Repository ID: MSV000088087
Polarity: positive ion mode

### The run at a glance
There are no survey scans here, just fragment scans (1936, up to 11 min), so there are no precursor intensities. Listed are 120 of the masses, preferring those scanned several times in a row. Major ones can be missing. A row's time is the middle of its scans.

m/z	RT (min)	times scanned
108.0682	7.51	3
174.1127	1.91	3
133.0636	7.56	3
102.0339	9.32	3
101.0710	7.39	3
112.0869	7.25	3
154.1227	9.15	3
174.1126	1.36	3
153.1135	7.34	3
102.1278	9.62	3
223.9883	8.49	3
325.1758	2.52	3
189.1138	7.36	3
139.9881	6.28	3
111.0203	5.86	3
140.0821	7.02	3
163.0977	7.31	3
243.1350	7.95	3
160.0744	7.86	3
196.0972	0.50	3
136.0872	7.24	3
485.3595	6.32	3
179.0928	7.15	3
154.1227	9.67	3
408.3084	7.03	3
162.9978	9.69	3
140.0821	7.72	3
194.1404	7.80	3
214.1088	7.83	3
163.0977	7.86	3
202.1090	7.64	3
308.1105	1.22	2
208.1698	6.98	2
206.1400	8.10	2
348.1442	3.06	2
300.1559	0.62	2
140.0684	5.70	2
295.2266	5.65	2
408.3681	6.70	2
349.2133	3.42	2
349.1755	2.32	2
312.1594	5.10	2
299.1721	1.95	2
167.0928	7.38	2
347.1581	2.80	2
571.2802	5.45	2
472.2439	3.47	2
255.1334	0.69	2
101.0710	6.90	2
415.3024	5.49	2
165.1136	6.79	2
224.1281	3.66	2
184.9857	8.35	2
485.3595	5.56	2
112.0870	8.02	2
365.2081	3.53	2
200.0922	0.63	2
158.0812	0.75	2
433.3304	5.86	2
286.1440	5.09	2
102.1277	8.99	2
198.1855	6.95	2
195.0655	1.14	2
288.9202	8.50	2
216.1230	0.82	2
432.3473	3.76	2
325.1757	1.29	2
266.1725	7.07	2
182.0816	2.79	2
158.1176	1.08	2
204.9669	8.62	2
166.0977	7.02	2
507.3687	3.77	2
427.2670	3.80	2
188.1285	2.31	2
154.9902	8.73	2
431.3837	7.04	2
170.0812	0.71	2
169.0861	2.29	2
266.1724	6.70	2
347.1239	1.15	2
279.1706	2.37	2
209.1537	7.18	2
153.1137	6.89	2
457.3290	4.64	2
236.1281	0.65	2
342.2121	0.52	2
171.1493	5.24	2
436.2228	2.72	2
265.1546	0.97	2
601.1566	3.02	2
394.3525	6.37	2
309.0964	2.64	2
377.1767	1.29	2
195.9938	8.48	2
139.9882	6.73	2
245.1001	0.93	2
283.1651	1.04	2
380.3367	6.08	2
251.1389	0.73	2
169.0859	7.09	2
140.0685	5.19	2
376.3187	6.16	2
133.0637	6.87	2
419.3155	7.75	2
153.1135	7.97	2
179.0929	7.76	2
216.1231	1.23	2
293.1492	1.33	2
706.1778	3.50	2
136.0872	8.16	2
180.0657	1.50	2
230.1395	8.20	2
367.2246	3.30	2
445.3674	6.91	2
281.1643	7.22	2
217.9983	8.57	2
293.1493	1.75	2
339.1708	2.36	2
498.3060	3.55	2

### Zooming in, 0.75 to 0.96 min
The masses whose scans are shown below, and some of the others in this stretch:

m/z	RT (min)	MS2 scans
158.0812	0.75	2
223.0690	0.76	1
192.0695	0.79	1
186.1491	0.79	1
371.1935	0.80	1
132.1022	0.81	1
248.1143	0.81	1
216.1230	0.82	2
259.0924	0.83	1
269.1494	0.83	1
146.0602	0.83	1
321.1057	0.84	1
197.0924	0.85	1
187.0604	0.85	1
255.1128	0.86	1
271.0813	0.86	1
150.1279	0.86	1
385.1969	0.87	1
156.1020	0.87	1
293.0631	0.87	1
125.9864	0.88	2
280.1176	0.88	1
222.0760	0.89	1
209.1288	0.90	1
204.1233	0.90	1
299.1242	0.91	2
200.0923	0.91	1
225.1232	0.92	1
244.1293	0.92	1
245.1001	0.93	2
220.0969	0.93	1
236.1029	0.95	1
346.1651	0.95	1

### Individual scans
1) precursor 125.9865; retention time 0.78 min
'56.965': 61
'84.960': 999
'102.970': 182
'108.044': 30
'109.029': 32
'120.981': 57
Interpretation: Likely calcium adduct ion: CaC3H4NO2+. Estimated probability 0.65.

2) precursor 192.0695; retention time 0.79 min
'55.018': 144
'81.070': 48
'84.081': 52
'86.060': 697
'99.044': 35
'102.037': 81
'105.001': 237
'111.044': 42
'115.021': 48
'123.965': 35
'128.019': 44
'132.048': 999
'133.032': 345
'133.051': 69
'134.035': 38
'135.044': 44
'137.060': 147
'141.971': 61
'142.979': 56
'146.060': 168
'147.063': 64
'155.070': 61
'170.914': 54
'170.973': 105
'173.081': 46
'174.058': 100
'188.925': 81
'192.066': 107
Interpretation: Likely 3-(2-acetamidoethylsulfanyl)propanoic acid, CC(=O)NCCSCCC(=O)O (C7H13NO3S, [M+H]+). Estimated probability 0.71. Class: Carboxylic acids and derivatives.
Peaks: 55.018: C3H3O+; 81.070: C6H9+; 84.081: C5H10N+; 86.060: C4H8NO+; 102.037: C4H8NS+ (loss of C3H6O3); 105.001: C3H5O2S+ (loss of C4H9NO); 111.044: C6H7O2+; 115.021: C5H7OS+ (loss of C2H7NO2); 132.048: C5H10NOS+ (loss of C2H4O2); 133.032: C5H9O2S+ (loss of C2H5NO); 174.058: C7H12NO2S+ (loss of H2O)
Structure candidates for C7H13NO3S [M+H]+, most likely first: 3-(2-acetamidoethylsulfanyl)propanoic acid, CC(=O)NCCSCCC(=O)O: 0.71; other: 0.29

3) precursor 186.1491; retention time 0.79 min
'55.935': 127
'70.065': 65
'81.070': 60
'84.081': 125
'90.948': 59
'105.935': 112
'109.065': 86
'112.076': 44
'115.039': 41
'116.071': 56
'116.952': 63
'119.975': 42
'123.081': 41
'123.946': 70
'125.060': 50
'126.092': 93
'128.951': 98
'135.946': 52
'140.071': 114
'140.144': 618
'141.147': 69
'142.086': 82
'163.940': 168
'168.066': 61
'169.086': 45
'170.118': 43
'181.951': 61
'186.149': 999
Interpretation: Ion C10H20NO2+, likely [M+H]+ of C10H19NO2; structure open. Estimated probability 0.78.
Peaks: 70.065: C4H8N+; 81.070: C6H9+; 84.081: C5H10N+; 109.065: C7H9O+; 112.076: C6H10NO+ (loss of C4H10O); 116.071: C5H10NO2+ (loss of C5H10); 123.081: C8H11O+; 126.092: C7H12NO+ (loss of C3H8O); 140.144: C9H18N+ (loss of CH2O2); 142.086: C7H12NO2+ (loss of C3H8); 170.118: C9H16NO2+ (loss of CH4); 186.149: C10H20NO2+ precursor

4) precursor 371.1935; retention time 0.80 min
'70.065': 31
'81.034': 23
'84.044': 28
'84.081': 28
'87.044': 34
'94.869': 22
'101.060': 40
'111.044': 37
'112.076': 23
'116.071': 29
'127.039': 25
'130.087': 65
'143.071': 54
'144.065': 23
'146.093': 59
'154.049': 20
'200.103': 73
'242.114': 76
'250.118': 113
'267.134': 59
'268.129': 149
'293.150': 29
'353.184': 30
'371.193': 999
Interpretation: Losses from the precursor: H2O to 353.184. By mass alone: 146.093 C5H12N3O2+, 144.065 C6H10NO3+, 143.071 C7H11O3+, 130.087 C6H12NO2+, 127.039 C6H7O3+, 116.071 C5H10NO2+, 112.076 C6H10NO+, 111.044 C6H7O2+, 101.060 C5H9O2+, 87.044 C4H7O2+, 84.081 C5H10N+, 84.044 C4H6NO+, 81.034 C5H5O+, 70.065 C4H8N+. Possible markers: 84.081 (lysine or pipecolate immonium), 84.044 (glutamate or glutamine fragment), 70.065 (proline immonium). Formula candidates: C16H27N4O6+, score 0.45.

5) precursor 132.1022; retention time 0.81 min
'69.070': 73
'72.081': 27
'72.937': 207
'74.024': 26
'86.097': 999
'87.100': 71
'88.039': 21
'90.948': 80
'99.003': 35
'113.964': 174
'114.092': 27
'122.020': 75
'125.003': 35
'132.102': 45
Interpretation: Ion C6H14NO2+, likely [M+H]+ of C6H13NO2; structure open. Estimated probability 0.99.
Peaks: 69.070: C5H9+ (loss of CH5NO2); 86.097: C5H12N+ (loss of CH2O2); 132.102: C6H14NO2+ precursor
Structure candidates for C6H13NO2 [M+H]+, most likely first: Leucine, CC(C)CC(N)C(=O)O: 0.29; Isoleucine, CCC(C)C(N)C(=O)O: 0.12; Norleucine, CCCCC(N)C(=O)O: 0.05; other: 0.54

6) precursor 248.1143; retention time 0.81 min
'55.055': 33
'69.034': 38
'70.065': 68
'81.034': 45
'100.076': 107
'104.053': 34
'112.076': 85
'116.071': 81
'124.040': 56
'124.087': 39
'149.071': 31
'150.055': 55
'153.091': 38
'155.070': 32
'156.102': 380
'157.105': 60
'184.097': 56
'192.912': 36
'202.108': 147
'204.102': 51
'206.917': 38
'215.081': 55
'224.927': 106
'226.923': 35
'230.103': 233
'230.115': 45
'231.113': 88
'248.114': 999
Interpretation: Ion C11H14N5O2+, likely [M+H]+ of C11H13N5O2; structure open. Estimated probability 0.82.
Peaks: 55.055: C4H7+; 69.034: C4H5O+; 70.065: C4H8N+; 81.034: C5H5O+; 100.076: C5H10NO+; 112.076: C6H10NO+; 116.071: C5H10NO2+; 124.040: C6H6NO2+; 124.087: C6H10N3+; 149.071: C8H9N2O+ (loss of C3H5N3O); 150.055: C8H8NO2+ (loss of C3H6N4); 215.081: C10H9N5O+•; 230.103: C11H12N5O+ (loss of H2O); 231.113: C11H13N5O+•; 248.114: C11H14N5O2+ precursor

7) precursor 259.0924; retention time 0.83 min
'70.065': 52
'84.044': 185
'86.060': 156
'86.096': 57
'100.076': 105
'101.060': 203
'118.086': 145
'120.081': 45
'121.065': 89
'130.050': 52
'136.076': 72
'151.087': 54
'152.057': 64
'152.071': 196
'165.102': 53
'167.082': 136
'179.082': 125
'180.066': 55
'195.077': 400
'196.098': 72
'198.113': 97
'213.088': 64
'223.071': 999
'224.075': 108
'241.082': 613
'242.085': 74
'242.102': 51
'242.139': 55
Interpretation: Ion C10H15N2O6+, likely [M+H]+ of C10H14N2O6; structure open. Estimated probability 0.89.
Peaks: 70.065: C4H8N+; 84.044: C4H6NO+; 86.060: C4H8NO+; 86.096: C5H12N+; 100.076: C5H10NO+; 101.060: C5H9O2+; 118.086: C5H12NO2+; 120.081: C8H10N+; 121.065: C8H9O+; 130.050: C5H8NO3+; 136.076: C8H10NO+; 151.087: C8H11N2O+; 152.071: C8H10NO2+; 167.082: C8H11N2O2+ (loss of C2H4O4); 179.082: C9H11N2O2+ (loss of CH4O4); 180.066: C9H10NO3+ (loss of CH5NO3); 195.077: C9H11N2O3+ (loss of CH2O2 + H2O); 213.088: C9H13N2O4+ (loss of CH2O2); 223.071: C10H11N2O4+ (loss of 2 H2O); 241.082: C10H13N2O5+ (loss of H2O)
Structure candidates for C10H14N2O6 [M+H]+, most likely first: O=C(O)CCC1N=C(O)C(CCC(=O)O)N=C1O: 0.21; other: 0.79

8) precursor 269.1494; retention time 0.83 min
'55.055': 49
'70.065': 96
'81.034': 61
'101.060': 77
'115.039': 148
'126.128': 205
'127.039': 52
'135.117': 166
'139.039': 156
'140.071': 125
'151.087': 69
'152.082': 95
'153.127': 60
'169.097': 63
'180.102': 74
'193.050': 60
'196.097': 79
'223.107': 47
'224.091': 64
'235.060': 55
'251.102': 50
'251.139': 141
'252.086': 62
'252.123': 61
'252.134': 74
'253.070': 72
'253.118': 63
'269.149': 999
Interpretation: Ion C13H21N2O4+, likely [M+H]+ of C13H20N2O4; structure open. Estimated probability 0.79.
Peaks: 55.055: C4H7+; 70.065: C4H8N+; 81.034: C5H5O+; 101.060: C5H9O2+; 115.039: C5H7O3+; 126.128: C8H16N+; 127.039: C6H7O3+; 135.117: C10H15+; 139.039: C7H7O3+; 140.071: C7H10NO2+; 151.087: C8H11N2O+; 153.127: C10H17O+; 169.097: C8H13N2O2+; 180.102: C10H14NO2+ (loss of C3H7NO2); 196.097: C10H14NO3+ (loss of C3H7NO); 223.107: C11H15N2O3+ (loss of C2H6O); 224.091: C11H14NO4+ (loss of C2H7N); 251.139: C13H19N2O3+ (loss of H2O); 252.123: C13H18NO4+ (loss of NH3); 253.118: C12H17N2O4+ (loss of CH4); 269.149: C13H21N2O4+ precursor

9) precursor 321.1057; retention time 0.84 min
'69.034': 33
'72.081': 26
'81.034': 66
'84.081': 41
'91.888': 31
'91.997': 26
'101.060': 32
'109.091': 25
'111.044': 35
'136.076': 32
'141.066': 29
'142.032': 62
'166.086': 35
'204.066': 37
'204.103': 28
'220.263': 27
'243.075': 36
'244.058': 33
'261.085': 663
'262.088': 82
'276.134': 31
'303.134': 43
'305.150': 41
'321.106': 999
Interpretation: Tentative composition C13H18N2NaO6+. Another ion of the same compound would help confirm this. Estimated probability 0.59.
Peaks: 69.034: C4H5O+; 81.034: C5H5O+; 84.081: C5H10N+; 101.060: C5H9O2+; 111.044: C6H7O2+; 136.076: C8H10NO+; 141.066: C6H9N2O2+; 166.086: C9H12NO2+; 204.066: C11H10NO3+; 243.075: C11H12N2NaO3+ (loss of C2H6O3); 244.058: C11H11NNaO4+ (loss of C2H7NO2); 261.085: C11H14N2NaO4+ (loss of C2H4O2); 321.106: C13H18N2NaO6+ precursor

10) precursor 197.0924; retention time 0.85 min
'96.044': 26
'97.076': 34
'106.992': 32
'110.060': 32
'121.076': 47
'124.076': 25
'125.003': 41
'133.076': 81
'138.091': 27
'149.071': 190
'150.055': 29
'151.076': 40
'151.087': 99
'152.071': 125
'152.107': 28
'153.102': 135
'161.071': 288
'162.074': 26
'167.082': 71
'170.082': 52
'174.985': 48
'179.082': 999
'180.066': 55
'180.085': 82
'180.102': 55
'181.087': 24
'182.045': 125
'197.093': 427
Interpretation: Ion formula C9H13N2O3+; adduct and structure open. Estimated probability 0.98.
Peaks: 121.076: C7H9N2+ (loss of C2H4O3); 133.076: C8H9N2+ (loss of CH2O2 + H2O); 149.071: C8H9N2O+ (loss of CH4O2); 151.087: C8H11N2O+ (loss of CH2O2); 152.071: C8H10NO2+ (loss of CH3NO); 153.102: C8H13N2O+ (loss of CO2); 161.071: C9H9N2O+ (loss of 2 H2O); 167.082: C8H11N2O2+ (loss of CH2O); 170.082: C8H12NO3+ (loss of HCN); 179.082: C9H11N2O2+ (loss of H2O); 180.066: C9H10NO3+ (loss of NH3); 197.093: C9H13N2O3+ precursor

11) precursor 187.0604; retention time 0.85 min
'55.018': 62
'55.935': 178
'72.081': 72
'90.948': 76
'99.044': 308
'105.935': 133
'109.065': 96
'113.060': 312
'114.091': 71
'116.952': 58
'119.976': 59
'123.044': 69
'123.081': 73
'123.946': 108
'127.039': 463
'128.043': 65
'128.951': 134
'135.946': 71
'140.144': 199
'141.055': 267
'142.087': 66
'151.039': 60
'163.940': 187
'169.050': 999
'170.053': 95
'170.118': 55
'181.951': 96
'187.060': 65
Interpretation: Ion C8H11O5+, likely [M+H]+ of C8H10O5; structure open. Estimated probability 0.93.
Peaks: 55.018: C3H3O+; 99.044: C5H7O2+ (loss of C3H4O3); 109.065: C7H9O+ (loss of CH2O4); 113.060: C6H9O2+ (loss of C2H2O3); 123.044: C7H7O2+ (loss of CH2O2 + H2O); 127.039: C6H7O3+ (loss of C2H4O2); 141.055: C7H9O3+ (loss of CH2O2); 151.039: C8H7O3+ (loss of 2 H2O); 169.050: C8H9O4+ (loss of H2O); 187.060: C8H11O5+ precursor

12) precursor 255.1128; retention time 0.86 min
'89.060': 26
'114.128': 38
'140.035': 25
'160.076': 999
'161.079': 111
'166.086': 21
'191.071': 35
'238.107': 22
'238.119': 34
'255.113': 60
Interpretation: Formula candidates: C15H15N2O2+, score 0.57. The first would be C15H14N2O2 as [M+H]+.

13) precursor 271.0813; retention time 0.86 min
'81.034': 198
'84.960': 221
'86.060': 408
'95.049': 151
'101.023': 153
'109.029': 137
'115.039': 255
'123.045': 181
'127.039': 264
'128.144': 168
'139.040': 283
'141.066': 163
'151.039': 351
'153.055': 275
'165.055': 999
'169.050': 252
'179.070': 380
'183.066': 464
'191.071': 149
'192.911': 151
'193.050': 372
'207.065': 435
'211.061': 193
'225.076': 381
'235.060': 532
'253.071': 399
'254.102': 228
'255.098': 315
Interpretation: Losses from the precursor: H2O to 253.071, 2 H2O to 235.060, CH2O2 to 225.076, CH2O2 + H2O to 207.065. By mass alone: 169.050 C8H9O4+, 153.055 C8H9O3+, 141.066 C6H9N2O2+, 139.040 C7H7O3+, 127.039 C6H7O3+, 123.045 C7H7O2+, 115.039 C5H7O3+, 109.029 C6H5O2+, 101.023 C4H5O3+, 95.049 C6H7O+, 86.060 C4H8NO+, 81.034 C5H5O+.

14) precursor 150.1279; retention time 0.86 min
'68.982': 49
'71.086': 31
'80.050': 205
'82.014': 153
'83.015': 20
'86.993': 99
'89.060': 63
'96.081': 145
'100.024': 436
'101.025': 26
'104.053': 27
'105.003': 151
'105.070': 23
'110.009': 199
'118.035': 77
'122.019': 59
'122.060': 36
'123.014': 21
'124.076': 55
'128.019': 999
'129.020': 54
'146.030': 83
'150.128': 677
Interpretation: Tentative composition C10H16N+. Another ion of the same compound would help confirm this. Some main peaks are unassigned, so the spectrum may be mixed.

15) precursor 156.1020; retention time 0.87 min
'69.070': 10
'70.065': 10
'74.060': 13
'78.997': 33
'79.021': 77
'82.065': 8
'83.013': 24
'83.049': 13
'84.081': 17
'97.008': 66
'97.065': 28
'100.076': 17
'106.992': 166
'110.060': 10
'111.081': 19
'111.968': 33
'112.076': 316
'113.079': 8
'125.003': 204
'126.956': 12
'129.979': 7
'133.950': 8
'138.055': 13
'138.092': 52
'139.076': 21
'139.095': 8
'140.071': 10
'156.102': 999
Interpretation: Ion formula C8H14NO2+; adduct and structure open.

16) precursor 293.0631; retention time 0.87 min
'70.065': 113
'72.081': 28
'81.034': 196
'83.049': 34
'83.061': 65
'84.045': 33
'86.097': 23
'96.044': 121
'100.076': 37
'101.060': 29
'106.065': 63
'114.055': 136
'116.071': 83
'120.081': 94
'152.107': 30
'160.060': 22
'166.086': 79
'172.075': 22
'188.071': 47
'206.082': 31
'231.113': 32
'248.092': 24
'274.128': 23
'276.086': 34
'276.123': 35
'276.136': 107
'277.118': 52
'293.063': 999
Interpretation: By mass alone: 160.060 C6H10NO4+, 116.071 C5H10NO2+, 114.055 C5H8NO2+, 106.065 C7H8N+, 101.060 C5H9O2+, 100.076 C5H10NO+, 96.044 C5H6NO+, 86.097 C5H12N+, 84.045 C4H6NO+, 83.061 C4H7N2+, 83.049 C5H7O+, 81.034 C5H5O+, 72.081 C4H10N+, 70.065 C4H8N+. Possible markers: 84.045 (glutamate or glutamine fragment), 70.065 (proline immonium).

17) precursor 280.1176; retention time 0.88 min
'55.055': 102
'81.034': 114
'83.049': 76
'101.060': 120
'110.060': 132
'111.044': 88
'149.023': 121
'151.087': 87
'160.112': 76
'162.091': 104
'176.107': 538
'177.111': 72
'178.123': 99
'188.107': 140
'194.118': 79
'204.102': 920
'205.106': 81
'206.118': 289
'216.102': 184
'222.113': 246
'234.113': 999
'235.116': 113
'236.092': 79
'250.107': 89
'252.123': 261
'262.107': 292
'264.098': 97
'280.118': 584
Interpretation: Tentative composition C14H18NO5+. Estimated probability 0.59.
Peaks: 55.055: C4H7+; 81.034: C5H5O+; 83.049: C5H7O+; 101.060: C5H9O2+; 110.060: C6H8NO+; 111.044: C6H7O2+; 149.023: C8H5O3+; 160.112: C11H14N+; 162.091: C10H12NO+; 176.107: C11H14NO+; 178.123: C11H16NO+; 188.107: C12H14NO+ (loss of C2H4O4); 194.118: C11H16NO2+ (loss of C3H2O3); 204.102: C12H14NO2+ (loss of C2H4O3); 206.118: C12H16NO2+ (loss of C2H2O3); 216.102: C13H14NO2+ (loss of CH2O2 + H2O); 222.113: C12H16NO3+ (loss of C2H2O2); 234.113: C13H16NO3+ (loss of CH2O2); 236.092: C12H14NO4+ (loss of C2H4O); 250.107: C13H16NO4+ (loss of CH2O); 252.123: C13H18NO4+ (loss of CO); 262.107: C14H16NO4+ (loss of H2O); 280.118: C14H18NO5+ precursor

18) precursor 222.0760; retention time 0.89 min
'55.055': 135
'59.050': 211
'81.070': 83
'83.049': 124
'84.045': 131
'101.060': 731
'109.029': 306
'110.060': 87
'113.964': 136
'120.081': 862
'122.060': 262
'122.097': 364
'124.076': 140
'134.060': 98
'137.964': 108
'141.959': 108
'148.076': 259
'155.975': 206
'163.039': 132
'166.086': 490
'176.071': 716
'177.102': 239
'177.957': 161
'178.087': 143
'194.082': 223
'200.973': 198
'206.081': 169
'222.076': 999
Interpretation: Ion C11H12NO4+, likely [M+H]+ of C11H11NO4; structure open. Estimated probability 0.76.
Peaks: 55.055: C4H7+; 59.050: C3H7O+; 81.070: C6H9+; 83.049: C5H7O+; 84.045: C4H6NO+; 101.060: C5H9O2+; 109.029: C6H5O2+; 110.060: C6H8NO+; 120.081: C8H10N+; 122.060: C7H8NO+; 122.097: C8H12N+ (loss of C3O4); 124.076: C7H10NO+ (loss of C4H2O3); 134.060: C8H8NO+ (loss of C3H4O3); 148.076: C9H10NO+ (loss of C2H2O3); 163.039: C9H7O3+ (loss of C2H5NO); 166.086: C9H12NO2+ (loss of C2O2); 176.071: C10H10NO2+ (loss of CH2O2); 178.087: C10H12NO2+ (loss of CO2); 194.082: C10H12NO3+ (loss of CO); 222.076: C11H12NO4+ precursor
Structure candidates for C11H11NO4 [M+H]+, most likely first: 2-(oxaldehydoylamino)-3-phenylpropanoic acid, O=CC(=O)NC(Cc1ccccc1)C(=O)O: 0.45; other: 0.55

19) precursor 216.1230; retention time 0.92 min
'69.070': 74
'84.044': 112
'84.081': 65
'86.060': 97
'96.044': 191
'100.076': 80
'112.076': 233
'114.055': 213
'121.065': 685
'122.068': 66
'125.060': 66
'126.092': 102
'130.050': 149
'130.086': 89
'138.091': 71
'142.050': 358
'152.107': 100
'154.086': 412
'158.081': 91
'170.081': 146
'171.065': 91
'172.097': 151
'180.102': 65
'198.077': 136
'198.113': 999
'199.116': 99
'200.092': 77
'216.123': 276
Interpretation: Ion C10H18NO4+, likely [M+H]+ of C10H17NO4; structure open. Estimated probability 0.94.
Peaks: 69.070: C5H9+; 84.044: C4H6NO+; 84.081: C5H10N+; 86.060: C4H8NO+; 96.044: C5H6NO+; 100.076: C5H10NO+; 112.076: C6H10NO+; 114.055: C5H8NO2+; 121.065: C8H9O+; 125.060: C7H9O2+ (loss of C3H9NO2); 126.092: C7H12NO+ (loss of C3H6O3); 130.050: C5H8NO3+ (loss of C5H10O); 130.086: C6H12NO2+ (loss of C4H6O2); 138.091: C8H12NO+ (loss of C2H6O3); 142.050: C6H8NO3+ (loss of C4H10O); 152.107: C9H14NO+ (loss of CH2O2 + H2O); 154.086: C8H12NO2+ (loss of C2H6O2); 158.081: C7H12NO3+ (loss of C3H6O); 170.081: C8H12NO3+ (loss of C2H6O); 171.065: C8H11O4+ (loss of C2H7N); 172.097: C8H14NO3+ (loss of C2H4O); 180.102: C10H14NO2+ (loss of 2 H2O); 198.113: C10H16NO3+ (loss of H2O); 200.092: C9H14NO4+ (loss of CH4); 216.123: C10H18NO4+ precursor
Structure candidates for C10H17NO4 [M+H]+, most likely first: CC(C)(O)CCN1C(=O)CCC1C(=O)O: 0.42; other: 0.58

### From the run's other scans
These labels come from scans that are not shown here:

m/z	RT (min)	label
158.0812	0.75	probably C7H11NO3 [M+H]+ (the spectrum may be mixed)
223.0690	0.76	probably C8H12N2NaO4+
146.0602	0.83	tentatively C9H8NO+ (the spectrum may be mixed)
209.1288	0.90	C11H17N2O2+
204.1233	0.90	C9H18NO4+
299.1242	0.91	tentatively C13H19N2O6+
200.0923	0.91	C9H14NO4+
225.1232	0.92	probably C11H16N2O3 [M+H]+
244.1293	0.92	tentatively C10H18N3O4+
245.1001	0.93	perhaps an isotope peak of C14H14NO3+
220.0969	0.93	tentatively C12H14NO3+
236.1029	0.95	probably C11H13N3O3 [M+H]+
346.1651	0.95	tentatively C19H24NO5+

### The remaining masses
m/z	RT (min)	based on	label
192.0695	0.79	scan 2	likely 3-(2-acetamidoethylsulfanyl)propanoic acid, C7H13NO3S [M+H]+
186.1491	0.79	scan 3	probably C10H19NO2 [M+H]+
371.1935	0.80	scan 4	no label
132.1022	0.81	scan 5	probably C6H13NO2 [M+H]+
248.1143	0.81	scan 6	probably C11H13N5O2 [M+H]+
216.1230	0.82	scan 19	probably C10H17NO4 [M+H]+
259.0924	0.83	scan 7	probably C10H14N2O6 [M+H]+
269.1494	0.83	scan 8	probably C13H20N2O4 [M+H]+
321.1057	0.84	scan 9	tentatively C13H18N2NaO6+
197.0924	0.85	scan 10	C9H13N2O3+
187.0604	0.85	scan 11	probably C8H10O5 [M+H]+
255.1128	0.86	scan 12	no label
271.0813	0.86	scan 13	no label
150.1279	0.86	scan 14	tentatively C10H16N+ (the spectrum may be mixed)
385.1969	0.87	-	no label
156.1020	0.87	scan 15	probably C8H14NO2+
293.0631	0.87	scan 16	no label
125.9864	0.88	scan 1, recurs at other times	probably a calcium adduct ion (perhaps background, or a peak's tail)
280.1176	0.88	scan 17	tentatively C14H18NO5+
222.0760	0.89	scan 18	probably C11H11NO4 [M+H]+